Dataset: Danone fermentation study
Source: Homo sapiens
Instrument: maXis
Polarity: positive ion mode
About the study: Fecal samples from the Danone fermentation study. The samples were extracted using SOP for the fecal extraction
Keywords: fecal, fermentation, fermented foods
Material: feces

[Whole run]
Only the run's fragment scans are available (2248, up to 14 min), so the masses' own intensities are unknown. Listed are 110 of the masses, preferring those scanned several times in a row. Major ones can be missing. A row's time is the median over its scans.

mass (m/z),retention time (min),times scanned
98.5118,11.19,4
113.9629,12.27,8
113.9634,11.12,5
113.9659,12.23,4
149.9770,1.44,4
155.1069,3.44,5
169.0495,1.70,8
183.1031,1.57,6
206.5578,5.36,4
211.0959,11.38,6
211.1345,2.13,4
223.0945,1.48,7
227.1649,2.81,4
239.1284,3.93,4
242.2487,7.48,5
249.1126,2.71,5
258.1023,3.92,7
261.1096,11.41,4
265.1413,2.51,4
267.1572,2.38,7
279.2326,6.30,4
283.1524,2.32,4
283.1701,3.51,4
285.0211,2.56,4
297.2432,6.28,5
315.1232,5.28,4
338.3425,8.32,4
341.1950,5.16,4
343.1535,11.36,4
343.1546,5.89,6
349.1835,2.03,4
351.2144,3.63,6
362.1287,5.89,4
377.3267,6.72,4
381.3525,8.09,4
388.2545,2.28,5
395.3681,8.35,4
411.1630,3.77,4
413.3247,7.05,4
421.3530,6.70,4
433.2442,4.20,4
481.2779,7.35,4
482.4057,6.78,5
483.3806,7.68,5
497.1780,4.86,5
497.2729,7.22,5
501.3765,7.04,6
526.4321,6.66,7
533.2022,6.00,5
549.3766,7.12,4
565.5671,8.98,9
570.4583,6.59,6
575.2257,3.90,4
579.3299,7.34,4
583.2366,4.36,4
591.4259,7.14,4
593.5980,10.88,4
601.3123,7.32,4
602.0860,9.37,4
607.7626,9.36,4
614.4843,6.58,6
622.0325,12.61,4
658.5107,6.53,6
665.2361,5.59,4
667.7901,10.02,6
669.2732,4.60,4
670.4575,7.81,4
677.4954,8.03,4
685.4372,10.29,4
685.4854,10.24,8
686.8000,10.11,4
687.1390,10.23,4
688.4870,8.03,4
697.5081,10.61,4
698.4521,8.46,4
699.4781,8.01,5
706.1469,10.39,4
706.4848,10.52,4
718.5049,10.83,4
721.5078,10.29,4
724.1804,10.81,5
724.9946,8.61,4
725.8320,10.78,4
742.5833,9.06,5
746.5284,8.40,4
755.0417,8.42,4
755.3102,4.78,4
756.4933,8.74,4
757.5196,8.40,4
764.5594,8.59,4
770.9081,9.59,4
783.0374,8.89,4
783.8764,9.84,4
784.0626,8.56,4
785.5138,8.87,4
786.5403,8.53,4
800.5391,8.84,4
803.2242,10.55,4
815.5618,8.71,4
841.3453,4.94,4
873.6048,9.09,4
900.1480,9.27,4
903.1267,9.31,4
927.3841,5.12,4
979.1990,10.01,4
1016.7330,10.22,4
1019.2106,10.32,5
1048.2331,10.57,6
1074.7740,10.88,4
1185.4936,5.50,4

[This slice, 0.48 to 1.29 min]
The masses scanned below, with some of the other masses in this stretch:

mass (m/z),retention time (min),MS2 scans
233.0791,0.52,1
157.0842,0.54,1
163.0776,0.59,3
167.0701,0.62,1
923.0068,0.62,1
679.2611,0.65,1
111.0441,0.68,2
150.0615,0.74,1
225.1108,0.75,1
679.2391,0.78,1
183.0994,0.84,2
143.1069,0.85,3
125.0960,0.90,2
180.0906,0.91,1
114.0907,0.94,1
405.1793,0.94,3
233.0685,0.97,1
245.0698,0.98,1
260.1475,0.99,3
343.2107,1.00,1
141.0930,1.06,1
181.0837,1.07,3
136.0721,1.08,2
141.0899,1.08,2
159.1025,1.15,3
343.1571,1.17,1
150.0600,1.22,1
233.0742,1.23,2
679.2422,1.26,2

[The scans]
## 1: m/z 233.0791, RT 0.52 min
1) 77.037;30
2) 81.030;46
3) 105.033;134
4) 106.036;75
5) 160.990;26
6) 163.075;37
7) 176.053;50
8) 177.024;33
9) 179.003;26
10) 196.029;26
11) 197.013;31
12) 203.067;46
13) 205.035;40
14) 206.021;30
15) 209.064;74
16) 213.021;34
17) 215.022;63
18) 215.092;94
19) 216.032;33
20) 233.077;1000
Ion formula probably C11H14NaO4+. A better scan would help confirm this.

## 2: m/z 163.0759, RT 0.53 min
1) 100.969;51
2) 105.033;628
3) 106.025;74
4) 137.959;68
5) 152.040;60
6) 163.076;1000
Ion formula probably C10H11O2+. Estimated probability 0.64.
Structure candidates for C10H10O2 [M+H]+, most likely first: Allyl benzoate, C=CCOC(=O)c1ccccc1 0.35; Benzoylacetone, CC(=O)CC(=O)c1ccccc1 0.03; none of these 0.62
Assigned peaks: 163.076 precursor; 105.033 C7H5O+

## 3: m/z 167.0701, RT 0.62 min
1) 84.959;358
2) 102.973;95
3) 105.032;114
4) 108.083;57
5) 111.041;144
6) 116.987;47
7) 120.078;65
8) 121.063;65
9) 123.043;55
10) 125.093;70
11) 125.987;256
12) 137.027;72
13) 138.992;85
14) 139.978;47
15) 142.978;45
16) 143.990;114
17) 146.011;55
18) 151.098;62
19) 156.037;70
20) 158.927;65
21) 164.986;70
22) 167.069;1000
Ion formula probably C9H11O3+.

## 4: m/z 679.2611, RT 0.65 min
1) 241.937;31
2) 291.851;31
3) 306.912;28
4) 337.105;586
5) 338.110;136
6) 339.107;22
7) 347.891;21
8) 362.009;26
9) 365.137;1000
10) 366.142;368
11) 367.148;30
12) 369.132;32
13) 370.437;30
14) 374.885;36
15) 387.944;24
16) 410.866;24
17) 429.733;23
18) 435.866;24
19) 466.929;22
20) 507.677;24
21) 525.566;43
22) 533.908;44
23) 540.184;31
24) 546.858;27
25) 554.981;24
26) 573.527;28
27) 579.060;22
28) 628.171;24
Tentative formulas, best first: C34H47O10S2+ 0.09.

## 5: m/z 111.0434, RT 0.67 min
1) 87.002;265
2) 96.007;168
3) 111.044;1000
Ion formula probably C6H7O2+. A better scan would help confirm this.

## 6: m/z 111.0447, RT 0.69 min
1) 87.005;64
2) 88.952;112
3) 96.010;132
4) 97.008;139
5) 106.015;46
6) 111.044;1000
Ion formula probably C6H7O2+. A better scan would help confirm this.

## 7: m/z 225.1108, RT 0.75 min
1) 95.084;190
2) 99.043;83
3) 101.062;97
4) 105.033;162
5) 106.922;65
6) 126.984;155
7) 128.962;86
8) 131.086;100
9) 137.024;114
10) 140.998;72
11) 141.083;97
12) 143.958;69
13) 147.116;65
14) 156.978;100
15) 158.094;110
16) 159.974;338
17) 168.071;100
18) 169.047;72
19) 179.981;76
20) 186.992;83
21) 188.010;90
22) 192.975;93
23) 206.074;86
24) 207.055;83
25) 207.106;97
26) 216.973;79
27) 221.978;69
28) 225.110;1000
Neutral losses: C4H8 to 169.047. Fragments with one fitting formula: 147.116 C11H15+.

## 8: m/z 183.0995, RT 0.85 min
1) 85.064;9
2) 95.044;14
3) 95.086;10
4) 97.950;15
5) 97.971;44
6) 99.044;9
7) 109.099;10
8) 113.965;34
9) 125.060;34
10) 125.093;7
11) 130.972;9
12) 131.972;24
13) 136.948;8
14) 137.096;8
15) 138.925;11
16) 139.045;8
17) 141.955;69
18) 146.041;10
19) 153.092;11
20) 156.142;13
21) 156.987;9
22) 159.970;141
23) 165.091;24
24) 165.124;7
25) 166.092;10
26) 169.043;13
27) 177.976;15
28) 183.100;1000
Likely inorganic or metal-containing ion. A better scan would help confirm this. Estimated probability 0.68.

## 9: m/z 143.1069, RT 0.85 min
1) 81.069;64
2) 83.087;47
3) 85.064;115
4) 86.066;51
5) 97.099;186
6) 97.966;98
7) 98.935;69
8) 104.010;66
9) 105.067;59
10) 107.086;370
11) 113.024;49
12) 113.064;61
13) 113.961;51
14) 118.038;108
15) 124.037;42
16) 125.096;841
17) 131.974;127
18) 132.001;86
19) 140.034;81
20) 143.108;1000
Likely formula C8H14O2 ([M+H]+, ion C8H15O2+). A better scan would help confirm this. Estimated probability 0.74.
Assigned peaks: 143.108 precursor; 125.096 C8H13O+; 107.086 C8H11+; 85.064 C5H9O+; 81.069 C6H9+

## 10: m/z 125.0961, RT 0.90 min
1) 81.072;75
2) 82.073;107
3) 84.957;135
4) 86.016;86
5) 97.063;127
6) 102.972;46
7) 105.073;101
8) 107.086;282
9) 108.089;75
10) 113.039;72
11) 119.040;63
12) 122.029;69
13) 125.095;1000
The ion is C8H13O+.

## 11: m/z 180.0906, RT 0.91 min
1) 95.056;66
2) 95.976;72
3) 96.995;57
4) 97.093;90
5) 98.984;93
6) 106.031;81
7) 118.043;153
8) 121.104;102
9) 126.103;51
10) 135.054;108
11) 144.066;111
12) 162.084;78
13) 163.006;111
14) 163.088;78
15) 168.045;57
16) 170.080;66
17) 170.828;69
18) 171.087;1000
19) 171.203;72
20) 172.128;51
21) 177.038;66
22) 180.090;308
No confident match or formula.

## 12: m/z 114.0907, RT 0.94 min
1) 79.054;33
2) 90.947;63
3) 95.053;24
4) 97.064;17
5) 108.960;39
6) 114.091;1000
The ion is C6H12NO+. A better scan would help confirm this.

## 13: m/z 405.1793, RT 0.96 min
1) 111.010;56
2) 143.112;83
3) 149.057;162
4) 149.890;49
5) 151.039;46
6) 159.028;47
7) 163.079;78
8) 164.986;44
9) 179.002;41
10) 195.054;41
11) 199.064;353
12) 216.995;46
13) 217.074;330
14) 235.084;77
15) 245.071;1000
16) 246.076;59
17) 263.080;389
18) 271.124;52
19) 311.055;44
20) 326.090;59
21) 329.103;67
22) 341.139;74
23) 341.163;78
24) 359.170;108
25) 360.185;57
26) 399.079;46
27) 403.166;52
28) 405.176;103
Ion formula probably C24H25N2O4+. A better scan would help confirm this. Estimated probability 0.70.
Assigned peaks: 405.176 precursor; 341.163 C23H21N2O+; 271.124 C19H15N2+; 263.080 C16H11N2O2+; 245.071 C16H9N2O+; 217.074 C12H11NO3+•; 151.039 C8H7O3+

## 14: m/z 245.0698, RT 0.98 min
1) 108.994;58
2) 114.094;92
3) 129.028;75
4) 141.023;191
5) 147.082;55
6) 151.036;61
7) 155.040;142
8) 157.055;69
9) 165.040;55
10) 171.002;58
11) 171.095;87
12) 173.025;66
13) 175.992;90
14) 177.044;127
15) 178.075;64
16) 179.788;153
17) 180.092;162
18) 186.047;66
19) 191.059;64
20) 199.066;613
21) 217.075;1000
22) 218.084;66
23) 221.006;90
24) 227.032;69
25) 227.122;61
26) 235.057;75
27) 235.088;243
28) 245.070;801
Likely metal adduct ion. A better scan would help confirm this. Estimated probability 0.83.

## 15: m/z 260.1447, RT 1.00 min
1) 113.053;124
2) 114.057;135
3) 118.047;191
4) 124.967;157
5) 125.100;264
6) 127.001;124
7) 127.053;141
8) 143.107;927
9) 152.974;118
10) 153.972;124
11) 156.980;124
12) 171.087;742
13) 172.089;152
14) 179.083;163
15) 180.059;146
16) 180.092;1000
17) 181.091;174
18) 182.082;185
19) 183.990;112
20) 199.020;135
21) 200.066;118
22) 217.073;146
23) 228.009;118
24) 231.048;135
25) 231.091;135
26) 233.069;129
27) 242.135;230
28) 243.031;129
Fragments with one fitting formula: 171.087 C6H11N4O2+, 143.107 C8H15O2+, 127.053 C10H7+.

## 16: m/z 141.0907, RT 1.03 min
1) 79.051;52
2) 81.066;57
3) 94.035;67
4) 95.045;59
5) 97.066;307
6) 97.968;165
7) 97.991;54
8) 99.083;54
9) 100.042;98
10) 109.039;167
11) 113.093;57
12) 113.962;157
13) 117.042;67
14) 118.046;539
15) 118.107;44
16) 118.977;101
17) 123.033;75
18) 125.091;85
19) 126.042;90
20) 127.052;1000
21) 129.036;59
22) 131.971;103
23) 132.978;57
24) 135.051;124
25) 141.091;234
The ion is C8H13O2+. A better scan would help confirm this. Some main peaks are unassigned, so the spectrum may be mixed.

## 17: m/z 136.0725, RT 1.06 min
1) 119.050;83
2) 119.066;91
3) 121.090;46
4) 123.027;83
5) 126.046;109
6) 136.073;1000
Ion formula probably C6H11NNaO+. A better scan would help confirm this.

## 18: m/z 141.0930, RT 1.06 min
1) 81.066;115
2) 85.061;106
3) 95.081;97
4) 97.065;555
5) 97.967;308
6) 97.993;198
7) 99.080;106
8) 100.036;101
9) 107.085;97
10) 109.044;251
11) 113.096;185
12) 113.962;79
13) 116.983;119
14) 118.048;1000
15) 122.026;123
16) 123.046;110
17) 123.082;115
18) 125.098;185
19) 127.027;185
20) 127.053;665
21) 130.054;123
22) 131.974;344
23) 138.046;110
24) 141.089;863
Neutral losses: H2O to 123.082. Fragments with one fitting formula: 99.080 C6H11O+.

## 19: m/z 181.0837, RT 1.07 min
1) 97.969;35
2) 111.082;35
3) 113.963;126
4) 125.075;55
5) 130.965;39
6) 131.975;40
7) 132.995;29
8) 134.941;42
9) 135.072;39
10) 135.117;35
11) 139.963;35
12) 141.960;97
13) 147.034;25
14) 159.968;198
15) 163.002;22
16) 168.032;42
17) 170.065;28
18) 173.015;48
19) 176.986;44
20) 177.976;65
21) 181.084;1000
Likely inorganic or metal-containing ion. A better scan would help confirm this. Estimated probability 0.78.

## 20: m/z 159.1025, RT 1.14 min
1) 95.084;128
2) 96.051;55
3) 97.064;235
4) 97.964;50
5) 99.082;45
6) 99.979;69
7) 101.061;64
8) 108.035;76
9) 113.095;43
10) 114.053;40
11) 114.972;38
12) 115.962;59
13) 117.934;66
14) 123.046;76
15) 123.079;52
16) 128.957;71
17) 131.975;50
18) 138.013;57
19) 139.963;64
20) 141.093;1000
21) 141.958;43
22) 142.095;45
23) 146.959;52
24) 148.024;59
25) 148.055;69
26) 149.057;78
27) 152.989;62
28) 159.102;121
The ion is C8H15O3+. A better scan would help confirm this.

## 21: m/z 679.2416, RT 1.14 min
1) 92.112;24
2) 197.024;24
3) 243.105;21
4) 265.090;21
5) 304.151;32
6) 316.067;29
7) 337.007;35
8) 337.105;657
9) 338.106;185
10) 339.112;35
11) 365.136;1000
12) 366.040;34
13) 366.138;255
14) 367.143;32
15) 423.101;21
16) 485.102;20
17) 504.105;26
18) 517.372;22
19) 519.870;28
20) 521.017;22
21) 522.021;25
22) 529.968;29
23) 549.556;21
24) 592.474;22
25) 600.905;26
Ion formula probably C35H35N8O5S+. A better scan would help confirm this. Estimated probability 0.61.
Structure candidates for C35H34N8O5S [M+H]+, most likely first: [C-]#[N+]C(=Cc1cc2c(s1)-c1ccc(N(C)CCOC(=O)NCc3ccc(COc4nc(N)nc5nc[nH]c45)cc3)cc1C2(C)C)C(=O)OC 0.09; COC(=O)C(C#N)=Cc1cc2c(s1)-c1ccc(N(C)CCOC(=O)NCc3ccc(COc4nc(N)nc5nc[nH]c45)cc3)cc1C2(C)C 0.04; none of these 0.87

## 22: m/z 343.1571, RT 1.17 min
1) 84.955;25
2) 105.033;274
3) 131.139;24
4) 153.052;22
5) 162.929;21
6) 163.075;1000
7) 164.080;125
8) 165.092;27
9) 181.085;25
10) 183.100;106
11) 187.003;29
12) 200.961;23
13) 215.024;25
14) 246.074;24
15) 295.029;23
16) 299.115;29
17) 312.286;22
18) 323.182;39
Tentative formulas, best first: C17H27O5S+ 0.23.

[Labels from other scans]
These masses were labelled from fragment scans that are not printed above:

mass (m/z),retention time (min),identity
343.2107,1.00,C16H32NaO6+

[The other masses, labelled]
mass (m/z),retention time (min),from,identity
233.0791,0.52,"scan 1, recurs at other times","tentatively C11H14NaO4+ (perhaps background, or a peak's tail)"
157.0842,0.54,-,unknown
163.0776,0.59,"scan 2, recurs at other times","tentatively C10H11O2+ (perhaps background, or a peak's tail)"
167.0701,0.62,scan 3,tentatively C9H11O3+
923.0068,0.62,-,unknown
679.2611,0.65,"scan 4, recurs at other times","unknown (perhaps background, or a peak's tail)"
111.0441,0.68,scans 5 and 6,tentatively C6H7O2+
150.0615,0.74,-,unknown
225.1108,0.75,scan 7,unknown
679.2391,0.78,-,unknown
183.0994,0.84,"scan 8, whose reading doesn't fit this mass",unknown
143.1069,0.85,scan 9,probably C8H14O2 [M+H]+
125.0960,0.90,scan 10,probably C8H13O+
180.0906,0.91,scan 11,unknown
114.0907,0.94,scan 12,probably C6H12NO+
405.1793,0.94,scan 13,tentatively C24H25N2O4+
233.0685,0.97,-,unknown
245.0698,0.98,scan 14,probably a metal adduct ion
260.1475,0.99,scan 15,unknown
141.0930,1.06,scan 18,unknown
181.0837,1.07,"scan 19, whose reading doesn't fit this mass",unknown
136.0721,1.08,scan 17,tentatively C6H11NNaO+
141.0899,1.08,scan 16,probably C8H13O2+ (the spectrum may be mixed)
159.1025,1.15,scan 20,probably C8H15O3+
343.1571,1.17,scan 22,unknown
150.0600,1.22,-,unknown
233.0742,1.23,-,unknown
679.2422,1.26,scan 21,tentatively C35H35N8O5S+